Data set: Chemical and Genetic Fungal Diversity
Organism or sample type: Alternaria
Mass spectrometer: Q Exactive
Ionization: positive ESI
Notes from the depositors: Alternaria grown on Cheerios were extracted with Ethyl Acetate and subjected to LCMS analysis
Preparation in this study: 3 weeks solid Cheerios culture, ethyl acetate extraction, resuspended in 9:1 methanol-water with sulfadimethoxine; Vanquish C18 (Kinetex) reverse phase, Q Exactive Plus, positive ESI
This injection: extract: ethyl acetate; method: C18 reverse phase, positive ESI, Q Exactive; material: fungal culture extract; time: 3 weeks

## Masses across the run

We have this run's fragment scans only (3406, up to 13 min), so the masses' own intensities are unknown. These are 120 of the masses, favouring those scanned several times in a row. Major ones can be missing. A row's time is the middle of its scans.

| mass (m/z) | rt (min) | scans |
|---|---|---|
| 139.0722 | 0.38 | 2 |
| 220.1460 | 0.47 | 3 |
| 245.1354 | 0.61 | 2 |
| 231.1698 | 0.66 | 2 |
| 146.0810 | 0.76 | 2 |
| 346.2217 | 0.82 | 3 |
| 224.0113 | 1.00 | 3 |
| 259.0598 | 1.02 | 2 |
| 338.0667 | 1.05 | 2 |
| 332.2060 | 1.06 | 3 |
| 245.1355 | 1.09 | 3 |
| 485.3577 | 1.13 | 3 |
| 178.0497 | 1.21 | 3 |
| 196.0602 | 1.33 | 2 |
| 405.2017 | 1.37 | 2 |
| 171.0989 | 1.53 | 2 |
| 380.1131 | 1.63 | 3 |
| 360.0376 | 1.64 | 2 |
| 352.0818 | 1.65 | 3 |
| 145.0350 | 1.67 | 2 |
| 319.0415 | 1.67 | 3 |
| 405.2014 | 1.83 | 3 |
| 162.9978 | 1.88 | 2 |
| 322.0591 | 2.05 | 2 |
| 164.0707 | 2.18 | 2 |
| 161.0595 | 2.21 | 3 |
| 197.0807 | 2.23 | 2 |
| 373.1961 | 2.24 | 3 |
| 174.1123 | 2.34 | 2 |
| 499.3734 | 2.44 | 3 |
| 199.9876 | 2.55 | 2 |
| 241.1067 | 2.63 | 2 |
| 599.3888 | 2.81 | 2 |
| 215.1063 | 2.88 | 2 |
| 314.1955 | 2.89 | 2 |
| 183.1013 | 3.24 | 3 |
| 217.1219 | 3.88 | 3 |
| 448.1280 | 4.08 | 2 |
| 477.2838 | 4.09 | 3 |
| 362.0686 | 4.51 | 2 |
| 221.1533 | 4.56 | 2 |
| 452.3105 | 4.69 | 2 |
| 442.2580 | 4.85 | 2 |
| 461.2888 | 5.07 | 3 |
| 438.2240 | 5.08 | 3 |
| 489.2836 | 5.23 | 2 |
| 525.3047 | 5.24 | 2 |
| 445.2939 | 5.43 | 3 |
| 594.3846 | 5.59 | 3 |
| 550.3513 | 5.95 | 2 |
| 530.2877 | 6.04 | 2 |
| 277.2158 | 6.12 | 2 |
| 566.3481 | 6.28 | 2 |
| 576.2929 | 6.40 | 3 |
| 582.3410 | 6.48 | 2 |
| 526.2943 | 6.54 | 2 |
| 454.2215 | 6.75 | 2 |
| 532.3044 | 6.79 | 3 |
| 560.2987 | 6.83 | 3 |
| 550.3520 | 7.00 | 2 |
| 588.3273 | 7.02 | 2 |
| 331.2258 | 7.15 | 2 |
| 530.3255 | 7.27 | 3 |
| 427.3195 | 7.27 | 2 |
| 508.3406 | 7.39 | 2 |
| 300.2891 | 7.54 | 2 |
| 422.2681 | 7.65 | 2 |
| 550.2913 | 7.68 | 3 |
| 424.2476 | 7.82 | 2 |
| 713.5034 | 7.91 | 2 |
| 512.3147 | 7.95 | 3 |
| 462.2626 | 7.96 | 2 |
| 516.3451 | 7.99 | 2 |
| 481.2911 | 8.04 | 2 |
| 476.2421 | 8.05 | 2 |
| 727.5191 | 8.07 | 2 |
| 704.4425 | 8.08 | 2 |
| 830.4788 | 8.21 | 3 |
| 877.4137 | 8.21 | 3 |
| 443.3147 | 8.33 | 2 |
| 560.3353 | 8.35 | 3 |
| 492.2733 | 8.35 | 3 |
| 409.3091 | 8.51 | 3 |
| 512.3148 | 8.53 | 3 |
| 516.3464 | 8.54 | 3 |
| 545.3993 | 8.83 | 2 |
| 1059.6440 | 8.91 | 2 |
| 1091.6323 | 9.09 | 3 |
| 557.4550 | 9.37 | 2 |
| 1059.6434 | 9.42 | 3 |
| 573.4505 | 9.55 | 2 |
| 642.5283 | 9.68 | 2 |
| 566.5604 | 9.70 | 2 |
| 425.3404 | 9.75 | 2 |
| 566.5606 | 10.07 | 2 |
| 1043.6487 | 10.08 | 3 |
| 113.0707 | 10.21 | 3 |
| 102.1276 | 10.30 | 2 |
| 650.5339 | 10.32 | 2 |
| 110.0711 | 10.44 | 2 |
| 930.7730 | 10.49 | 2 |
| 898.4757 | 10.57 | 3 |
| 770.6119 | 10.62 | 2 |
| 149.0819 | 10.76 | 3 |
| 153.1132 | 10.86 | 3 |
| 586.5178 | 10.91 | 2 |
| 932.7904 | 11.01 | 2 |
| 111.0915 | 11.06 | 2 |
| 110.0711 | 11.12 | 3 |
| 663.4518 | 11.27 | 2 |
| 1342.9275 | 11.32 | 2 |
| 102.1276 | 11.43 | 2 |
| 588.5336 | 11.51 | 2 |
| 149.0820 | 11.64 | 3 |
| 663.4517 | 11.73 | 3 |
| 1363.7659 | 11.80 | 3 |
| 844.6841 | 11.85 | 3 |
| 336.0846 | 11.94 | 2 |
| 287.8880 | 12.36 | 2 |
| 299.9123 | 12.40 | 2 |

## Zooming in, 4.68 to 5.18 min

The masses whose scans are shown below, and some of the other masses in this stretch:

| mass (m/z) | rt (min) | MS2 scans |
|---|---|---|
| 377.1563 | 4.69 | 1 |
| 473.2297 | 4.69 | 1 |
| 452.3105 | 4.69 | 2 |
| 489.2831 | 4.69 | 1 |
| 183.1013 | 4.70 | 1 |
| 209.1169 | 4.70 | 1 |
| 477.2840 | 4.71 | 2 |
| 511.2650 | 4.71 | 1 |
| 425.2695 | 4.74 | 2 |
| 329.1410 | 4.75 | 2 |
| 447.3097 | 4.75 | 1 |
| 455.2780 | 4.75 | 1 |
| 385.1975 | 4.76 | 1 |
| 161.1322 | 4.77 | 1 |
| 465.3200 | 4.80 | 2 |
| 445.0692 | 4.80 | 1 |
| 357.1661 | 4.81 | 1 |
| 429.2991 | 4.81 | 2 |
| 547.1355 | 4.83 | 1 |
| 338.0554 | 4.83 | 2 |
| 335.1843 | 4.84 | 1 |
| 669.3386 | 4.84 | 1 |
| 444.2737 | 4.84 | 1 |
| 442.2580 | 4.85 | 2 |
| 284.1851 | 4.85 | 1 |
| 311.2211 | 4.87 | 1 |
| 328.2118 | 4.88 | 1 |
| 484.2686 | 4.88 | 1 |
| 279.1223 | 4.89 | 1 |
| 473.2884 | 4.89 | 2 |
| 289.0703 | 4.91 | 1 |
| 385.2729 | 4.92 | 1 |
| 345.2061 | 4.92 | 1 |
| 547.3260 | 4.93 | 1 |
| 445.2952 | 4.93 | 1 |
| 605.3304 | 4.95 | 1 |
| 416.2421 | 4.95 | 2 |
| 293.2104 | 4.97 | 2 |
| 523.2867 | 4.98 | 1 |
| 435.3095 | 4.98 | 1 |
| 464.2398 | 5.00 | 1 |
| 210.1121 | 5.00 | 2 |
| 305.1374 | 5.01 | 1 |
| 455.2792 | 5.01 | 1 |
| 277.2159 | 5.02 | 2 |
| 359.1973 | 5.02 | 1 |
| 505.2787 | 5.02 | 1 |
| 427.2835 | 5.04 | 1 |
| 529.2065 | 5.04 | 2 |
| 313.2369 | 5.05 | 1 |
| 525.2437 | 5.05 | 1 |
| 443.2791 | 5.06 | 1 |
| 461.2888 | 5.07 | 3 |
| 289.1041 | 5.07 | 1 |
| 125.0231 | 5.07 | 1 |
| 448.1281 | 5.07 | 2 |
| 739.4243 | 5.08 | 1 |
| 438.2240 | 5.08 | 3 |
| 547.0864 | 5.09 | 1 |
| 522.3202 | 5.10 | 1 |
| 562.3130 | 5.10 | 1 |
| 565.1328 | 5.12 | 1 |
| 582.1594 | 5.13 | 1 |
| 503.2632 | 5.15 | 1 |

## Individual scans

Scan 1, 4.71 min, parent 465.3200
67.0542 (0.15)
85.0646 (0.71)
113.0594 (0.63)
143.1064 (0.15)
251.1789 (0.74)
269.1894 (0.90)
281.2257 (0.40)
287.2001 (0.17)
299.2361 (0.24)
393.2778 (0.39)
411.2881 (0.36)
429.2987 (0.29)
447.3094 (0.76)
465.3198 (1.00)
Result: Losses from the precursor: H2O to 447.3094, 2 H2O to 429.2987, 3 H2O to 411.2881. C27H45O6+; most likely C27H44O6 as [M+H]+. No structure assigned.

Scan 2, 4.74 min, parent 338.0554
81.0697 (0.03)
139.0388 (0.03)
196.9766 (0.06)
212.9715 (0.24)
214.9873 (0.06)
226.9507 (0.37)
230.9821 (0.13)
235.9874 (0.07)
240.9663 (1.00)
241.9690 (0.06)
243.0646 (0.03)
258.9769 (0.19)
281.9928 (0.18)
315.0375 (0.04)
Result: Reads as inorganic or metal-containing ion.

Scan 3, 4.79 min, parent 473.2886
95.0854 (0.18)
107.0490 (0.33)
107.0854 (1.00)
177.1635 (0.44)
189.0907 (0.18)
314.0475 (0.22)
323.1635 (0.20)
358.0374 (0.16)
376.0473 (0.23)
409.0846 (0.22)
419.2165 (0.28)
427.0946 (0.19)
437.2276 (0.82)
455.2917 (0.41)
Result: Best ion formula, uncertain: C28H41O6+.

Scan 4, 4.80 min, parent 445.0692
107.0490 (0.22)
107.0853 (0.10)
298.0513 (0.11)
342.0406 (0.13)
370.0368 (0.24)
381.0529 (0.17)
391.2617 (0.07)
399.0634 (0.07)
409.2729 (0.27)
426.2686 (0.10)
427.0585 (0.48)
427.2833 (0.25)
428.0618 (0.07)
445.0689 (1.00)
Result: Losses from the precursor: H2O to 427.0585, CH2O2 to 399.0634, CH2O2 + H2O to 381.0529, C2H5NO2 to 370.0368. Best ion formula, uncertain: C20H17N2O8S+.

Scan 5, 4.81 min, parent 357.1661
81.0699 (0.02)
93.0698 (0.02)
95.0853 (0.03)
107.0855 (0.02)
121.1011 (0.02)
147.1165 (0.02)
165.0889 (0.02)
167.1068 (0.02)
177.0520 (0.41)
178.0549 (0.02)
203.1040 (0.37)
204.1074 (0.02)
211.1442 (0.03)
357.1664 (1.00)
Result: C19H26NaO5+; most likely C19H26O5 as [M+Na]+. No structure assigned.

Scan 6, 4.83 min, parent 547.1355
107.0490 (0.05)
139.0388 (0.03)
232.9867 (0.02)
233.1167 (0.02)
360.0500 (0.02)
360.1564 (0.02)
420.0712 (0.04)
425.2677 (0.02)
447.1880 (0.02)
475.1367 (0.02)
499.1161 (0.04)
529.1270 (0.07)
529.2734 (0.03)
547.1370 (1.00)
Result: Fragments with one fitting formula: 139.0388 C7H7O3+, 107.0490 C7H7O+.

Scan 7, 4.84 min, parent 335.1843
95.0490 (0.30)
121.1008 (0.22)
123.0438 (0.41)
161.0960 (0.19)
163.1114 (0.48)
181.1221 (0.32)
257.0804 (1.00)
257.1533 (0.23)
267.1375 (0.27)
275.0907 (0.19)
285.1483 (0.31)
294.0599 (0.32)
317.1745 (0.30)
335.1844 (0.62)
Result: Appears at about the same time as scan 5, and together they fit one molecule, C19H26O5, as [M+Na]+ there and [M+H]+ here. That would make the ion C19H27O5+.

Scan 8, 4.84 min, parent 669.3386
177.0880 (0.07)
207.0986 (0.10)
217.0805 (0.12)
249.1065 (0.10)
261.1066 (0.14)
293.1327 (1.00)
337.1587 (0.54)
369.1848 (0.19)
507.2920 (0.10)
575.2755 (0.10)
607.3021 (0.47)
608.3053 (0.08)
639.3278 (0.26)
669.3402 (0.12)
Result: Losses from the precursor: CH2O to 639.3278. Best ion formula, uncertain: C24H46N12NaO9+.
Candidates for C24H46N12O9 [M+Na]+, with the chance of each:
  COCN(COC)c1nc(NCOCNc2nc(N(COC)COC)nc(N(COC)COC)n2)nc(N(COC)COC)n1 (0.18)
  something else (0.82)

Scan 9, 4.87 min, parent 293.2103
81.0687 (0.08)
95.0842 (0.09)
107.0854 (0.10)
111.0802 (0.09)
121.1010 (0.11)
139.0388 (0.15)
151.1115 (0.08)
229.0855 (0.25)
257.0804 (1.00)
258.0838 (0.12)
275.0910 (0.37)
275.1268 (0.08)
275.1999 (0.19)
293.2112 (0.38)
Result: Losses from the precursor: H2O to 275.1999. Composition C18H29O3+; not identified further. Some main peaks are unassigned, so the spectrum may be mixed.

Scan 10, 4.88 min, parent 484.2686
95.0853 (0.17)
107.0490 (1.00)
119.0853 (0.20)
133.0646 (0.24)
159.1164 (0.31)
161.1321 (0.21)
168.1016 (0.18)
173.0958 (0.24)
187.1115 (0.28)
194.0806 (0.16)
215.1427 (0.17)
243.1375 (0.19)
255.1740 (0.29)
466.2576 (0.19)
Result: Best ion formula, uncertain: C28H38NO6+.

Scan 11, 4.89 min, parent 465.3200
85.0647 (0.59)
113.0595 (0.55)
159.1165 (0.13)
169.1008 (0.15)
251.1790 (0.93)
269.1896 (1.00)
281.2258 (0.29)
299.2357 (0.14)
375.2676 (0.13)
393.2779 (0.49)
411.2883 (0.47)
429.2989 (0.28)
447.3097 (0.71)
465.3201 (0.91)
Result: Losses from the precursor: H2O to 447.3097, 2 H2O to 429.2989, 3 H2O to 411.2883. C27H45O6+; most likely C27H44O6 as [M+H]+. No structure assigned.

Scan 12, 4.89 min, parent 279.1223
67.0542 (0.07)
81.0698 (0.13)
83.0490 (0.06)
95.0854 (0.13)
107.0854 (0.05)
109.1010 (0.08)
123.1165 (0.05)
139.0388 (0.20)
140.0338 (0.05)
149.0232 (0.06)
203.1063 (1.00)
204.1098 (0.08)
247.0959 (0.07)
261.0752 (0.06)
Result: C15H19O5+; most likely C15H18O5 as [M+H]+. No structure assigned.

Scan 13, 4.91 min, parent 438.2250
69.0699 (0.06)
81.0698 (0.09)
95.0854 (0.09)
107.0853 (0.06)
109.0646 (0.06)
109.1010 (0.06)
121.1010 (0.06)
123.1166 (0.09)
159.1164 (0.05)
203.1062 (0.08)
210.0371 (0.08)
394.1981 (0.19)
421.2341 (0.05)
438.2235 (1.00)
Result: C24H33NNaO5+; most likely C24H33NO5 as [M+Na]+. No structure assigned. This scan alone may not settle the call.

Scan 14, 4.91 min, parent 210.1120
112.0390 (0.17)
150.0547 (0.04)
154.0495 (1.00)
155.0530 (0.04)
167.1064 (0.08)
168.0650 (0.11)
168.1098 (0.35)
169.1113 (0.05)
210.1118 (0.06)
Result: Losses from the precursor: C3H6 to 168.0650, C4H8 to 154.0495. C11H16NO3+; most likely C11H15NO3 as [M+H]+. No structure assigned.

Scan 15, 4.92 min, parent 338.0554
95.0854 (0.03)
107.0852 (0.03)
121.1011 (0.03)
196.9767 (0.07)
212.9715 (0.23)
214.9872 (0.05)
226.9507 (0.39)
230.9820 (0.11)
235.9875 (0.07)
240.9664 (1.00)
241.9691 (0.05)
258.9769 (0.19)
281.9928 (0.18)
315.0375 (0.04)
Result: Reads as inorganic or metal-containing ion.

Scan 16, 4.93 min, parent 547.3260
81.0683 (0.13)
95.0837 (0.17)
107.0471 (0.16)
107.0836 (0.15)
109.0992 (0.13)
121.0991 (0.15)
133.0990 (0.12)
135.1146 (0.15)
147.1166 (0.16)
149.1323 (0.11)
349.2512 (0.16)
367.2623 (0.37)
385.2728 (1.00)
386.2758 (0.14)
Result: Losses from the precursor: C6H10O5 to 385.2728, C6H12O6 to 367.2623. Best ion formula, uncertain: C31H47O8+. This scan alone may not settle the call.

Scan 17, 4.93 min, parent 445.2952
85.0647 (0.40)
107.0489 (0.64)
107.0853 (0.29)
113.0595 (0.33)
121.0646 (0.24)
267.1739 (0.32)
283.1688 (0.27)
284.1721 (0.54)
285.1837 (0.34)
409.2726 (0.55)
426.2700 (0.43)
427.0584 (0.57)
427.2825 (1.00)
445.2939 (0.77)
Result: C27H41O5+; most likely C27H40O5 as [M+H]+. No structure assigned.

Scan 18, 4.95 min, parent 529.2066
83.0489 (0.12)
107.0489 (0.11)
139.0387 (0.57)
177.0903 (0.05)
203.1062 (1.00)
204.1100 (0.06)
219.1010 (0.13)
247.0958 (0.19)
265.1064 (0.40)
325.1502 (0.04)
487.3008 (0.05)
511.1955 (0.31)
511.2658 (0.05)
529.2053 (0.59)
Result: Losses from the precursor: H2O to 511.1955. Fragments with one fitting formula: 139.0387 C7H7O3+, 107.0489 C7H7O+, 83.0489 C5H7O+. Candidate ion formulas, none certain: C28H33O10+ 0.83; C29H29N4O6+ 0.12.

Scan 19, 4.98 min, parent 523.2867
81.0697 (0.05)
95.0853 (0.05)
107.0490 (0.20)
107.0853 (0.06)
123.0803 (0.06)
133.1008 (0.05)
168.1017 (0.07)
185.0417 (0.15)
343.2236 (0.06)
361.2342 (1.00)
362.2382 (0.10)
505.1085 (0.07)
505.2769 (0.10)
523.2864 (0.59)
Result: C26H44NaO9+; most likely C26H44O9 as [M+Na]+. No structure assigned.

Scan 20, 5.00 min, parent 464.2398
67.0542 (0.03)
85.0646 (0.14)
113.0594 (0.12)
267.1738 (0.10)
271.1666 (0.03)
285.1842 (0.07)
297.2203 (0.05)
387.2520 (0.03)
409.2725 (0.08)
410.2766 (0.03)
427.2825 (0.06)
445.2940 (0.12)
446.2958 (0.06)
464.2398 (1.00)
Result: Composition C26H35NNaO5+; not identified further. Another ion of the same compound would help confirm this.

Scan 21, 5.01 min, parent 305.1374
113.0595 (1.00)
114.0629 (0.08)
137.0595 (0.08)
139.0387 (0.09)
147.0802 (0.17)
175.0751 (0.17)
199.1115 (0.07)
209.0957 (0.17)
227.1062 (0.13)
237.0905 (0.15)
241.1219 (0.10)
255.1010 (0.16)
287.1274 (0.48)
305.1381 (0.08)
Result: Composition C17H21O5+; not identified further.

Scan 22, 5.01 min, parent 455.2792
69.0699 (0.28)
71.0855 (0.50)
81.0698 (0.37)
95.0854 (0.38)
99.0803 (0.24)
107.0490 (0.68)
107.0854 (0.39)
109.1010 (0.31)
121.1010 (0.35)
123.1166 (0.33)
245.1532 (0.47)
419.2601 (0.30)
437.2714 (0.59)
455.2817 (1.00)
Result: Fragments with one fitting formula: 107.0854 C8H11+, 107.0490 C7H7O+, 95.0854 C7H11+, 81.0698 C6H9+, 71.0855 C5H11+.

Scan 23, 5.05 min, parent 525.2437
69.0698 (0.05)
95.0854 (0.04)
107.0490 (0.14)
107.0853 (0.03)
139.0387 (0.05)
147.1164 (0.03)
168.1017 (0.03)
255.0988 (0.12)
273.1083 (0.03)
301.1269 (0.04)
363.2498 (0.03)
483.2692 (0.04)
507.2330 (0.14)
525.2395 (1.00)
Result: Losses from the precursor: H2O to 507.2330. Fragments with one fitting formula: 139.0387 C7H7O3+, 107.0853 C8H11+, 107.0490 C7H7O+, 95.0854 C7H11+, 69.0698 C5H9+.

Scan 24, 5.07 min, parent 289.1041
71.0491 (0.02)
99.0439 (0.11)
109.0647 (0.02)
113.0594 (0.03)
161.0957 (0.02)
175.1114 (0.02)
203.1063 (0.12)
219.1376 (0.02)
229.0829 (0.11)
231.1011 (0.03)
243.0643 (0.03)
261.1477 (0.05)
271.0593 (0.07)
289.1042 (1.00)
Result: C14H18NaO5+; most likely C14H18O5 as [M+Na]+. No structure assigned.
Candidates for C14H18O5 [M+Na]+, with the chance of each:
  CC12OC3CC4OC(=O)CC5CCCC(C3)(O1)C54O2 (0.06)
  Guignarderemophilane A, CC(=O)OC1C(O)CC2=CC(=O)C(O)=CC2(C)C1C (0.05)
  something else (0.89)

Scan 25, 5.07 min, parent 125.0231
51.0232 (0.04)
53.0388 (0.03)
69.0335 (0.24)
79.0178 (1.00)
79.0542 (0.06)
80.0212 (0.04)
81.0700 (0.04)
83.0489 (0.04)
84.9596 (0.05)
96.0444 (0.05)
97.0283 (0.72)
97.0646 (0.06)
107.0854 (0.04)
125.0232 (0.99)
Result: Losses from the precursor: CO to 97.0283, CH2O2 to 79.0178. C6H5O3+; most likely C6H4O3 as [M+H]+. No structure assigned.
Candidates for C6H4O3 [M+H]+, with the chance of each:
  2,5-Furandicarboxaldehyde, O=Cc1ccc(C=O)o1 (0.03)
  6-oxopyran-3-carbaldehyde, O=Cc1ccc(=O)oc1 (0.03)
  2-(5-oxofuran-2-ylidene)acetaldehyde, O=CC=C1C=CC(=O)O1 (0.03)
  7,8-dioxabicyclo[4.2.0]octa-1,3,5-trien-2-ol, Oc1cccc2ooc12 (0.03)
  something else (0.88)

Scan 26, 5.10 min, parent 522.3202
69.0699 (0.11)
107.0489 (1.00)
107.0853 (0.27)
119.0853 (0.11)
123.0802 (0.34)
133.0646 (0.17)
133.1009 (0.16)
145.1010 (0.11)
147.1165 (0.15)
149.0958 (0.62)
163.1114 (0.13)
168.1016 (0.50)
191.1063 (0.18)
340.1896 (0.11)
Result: The ion is best explained as C32H44NO5+.

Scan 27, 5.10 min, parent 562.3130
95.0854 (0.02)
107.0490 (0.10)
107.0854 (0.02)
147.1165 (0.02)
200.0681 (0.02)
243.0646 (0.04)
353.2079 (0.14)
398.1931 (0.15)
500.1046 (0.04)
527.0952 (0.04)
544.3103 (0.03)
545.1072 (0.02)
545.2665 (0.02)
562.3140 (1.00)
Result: Fragments with one fitting formula: 147.1165 C11H15+, 107.0854 C8H11+, 107.0490 C7H7O+, 95.0854 C7H11+. Candidate ion formulas, none certain: C27H49NO9P+ 0.23.

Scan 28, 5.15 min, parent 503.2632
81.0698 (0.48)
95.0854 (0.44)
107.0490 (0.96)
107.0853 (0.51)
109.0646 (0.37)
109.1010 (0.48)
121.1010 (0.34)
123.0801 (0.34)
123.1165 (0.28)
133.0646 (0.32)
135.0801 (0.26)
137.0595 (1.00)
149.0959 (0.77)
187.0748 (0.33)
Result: Best ion formula, uncertain: C28H39O8+.

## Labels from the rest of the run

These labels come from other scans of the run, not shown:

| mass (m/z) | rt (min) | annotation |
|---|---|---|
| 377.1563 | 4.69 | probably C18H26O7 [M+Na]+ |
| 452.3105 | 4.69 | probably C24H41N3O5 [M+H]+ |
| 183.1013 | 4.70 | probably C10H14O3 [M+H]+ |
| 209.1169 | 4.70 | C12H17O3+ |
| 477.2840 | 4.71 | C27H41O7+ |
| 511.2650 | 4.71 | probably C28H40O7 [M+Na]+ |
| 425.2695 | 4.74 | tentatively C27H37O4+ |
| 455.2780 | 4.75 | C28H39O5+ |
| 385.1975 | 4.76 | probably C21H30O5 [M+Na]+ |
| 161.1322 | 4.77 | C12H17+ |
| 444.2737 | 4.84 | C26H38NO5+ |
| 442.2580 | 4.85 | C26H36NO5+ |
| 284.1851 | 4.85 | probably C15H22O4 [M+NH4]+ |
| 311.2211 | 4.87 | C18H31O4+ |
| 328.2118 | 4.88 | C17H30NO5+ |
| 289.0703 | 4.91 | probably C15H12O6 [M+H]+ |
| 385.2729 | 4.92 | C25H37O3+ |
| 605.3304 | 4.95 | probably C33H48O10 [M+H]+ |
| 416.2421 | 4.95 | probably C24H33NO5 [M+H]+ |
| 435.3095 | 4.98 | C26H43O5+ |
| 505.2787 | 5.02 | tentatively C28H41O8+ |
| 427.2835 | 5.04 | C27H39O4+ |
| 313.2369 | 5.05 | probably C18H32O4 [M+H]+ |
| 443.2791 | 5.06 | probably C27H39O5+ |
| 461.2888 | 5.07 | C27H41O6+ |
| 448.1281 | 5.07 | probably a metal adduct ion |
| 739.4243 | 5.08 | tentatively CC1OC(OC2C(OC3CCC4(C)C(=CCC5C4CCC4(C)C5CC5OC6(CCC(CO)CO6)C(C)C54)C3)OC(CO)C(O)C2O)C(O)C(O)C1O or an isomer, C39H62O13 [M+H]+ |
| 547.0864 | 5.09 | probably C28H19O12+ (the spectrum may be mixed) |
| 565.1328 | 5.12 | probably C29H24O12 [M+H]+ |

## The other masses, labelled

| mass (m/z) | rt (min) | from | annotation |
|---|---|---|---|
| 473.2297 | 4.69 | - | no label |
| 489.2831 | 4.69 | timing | probably [M+H]+ of the molecule that gives 511.2650 (C28H40O7) |
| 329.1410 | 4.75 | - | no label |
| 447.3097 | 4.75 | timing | probably [M+H-H2O]+ of the molecule that gives 465.3200 (C27H44O6) |
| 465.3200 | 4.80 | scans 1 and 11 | probably C27H44O6 [M+H]+ |
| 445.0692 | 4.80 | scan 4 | tentatively C20H17N2O8S+ |
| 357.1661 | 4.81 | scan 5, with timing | probably [M+Na]+ of the molecule that gives 335.1843 (C19H26O5) |
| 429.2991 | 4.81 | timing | probably [M+H-2H2O]+ of the molecule that gives 465.3200 (C27H44O6) |
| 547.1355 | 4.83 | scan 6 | no label |
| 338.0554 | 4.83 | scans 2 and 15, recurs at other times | probably an inorganic or metal-containing ion (perhaps background, or a peak's tail) |
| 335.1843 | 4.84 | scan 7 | probably C19H26O5 [M+H]+ |
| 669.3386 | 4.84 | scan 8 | tentatively C24H46N12NaO9+ |
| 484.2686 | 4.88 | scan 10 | tentatively C28H38NO6+ |
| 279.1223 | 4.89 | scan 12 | probably C15H18O5 [M+H]+ |
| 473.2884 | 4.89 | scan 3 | tentatively C28H41O6+ |
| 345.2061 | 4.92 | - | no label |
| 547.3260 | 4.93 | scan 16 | tentatively C31H47O8+ |
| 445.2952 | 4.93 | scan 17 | probably C27H40O5 [M+H]+ |
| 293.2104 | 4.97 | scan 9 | probably C18H29O3+ (the spectrum may be mixed) |
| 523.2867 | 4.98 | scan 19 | probably C26H44O9 [M+Na]+ |
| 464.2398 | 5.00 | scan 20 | probably C26H35NNaO5+ |
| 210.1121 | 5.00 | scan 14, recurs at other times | probably C11H15NO3 [M+H]+ (perhaps background, or a peak's tail) |
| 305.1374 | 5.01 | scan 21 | C17H21O5+ |
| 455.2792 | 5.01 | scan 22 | no label |
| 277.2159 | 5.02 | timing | probably [M+H-2H2O]+ of the molecule that gives 313.2369 (C18H32O4) |
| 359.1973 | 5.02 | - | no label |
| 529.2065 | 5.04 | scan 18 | no label |
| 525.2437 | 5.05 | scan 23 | no label |
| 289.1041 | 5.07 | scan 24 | probably C14H18O5 [M+Na]+ |
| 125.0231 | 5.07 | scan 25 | probably C6H4O3 [M+H]+ |
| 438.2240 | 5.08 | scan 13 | probably C24H33NO5 [M+Na]+ |
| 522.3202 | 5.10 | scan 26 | C32H44NO5+ |
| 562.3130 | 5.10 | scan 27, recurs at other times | no label (perhaps background, or a peak's tail) |
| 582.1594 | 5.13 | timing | probably [M+NH4]+ of the molecule that gives 565.1328 (C29H24O12) |
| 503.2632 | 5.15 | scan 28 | tentatively C28H39O8+ |

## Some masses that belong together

- At 4.71 min, 2 masses probably come from one molecule, C28H40O7: 511.2650 [M+Na]+ and 489.2831 [M+H]+.
- At 4.80 min, 3 masses probably come from one molecule, C27H44O6: 465.3200 [M+H]+, 447.3097 [M+H-H2O]+ and 429.2991 [M+H-2H2O]+.
- At 4.84 min, 2 masses probably come from one molecule, C19H26O5: 335.1843 [M+H]+ and 357.1661 [M+Na]+.
- At 5.05 min, 2 masses probably come from one molecule, C18H32O4: 313.2369 [M+H]+ and 277.2159 [M+H-2H2O]+.
- At 5.12 min, 2 masses probably come from one molecule, C29H24O12: 565.1328 [M+H]+ and 582.1594 [M+NH4]+.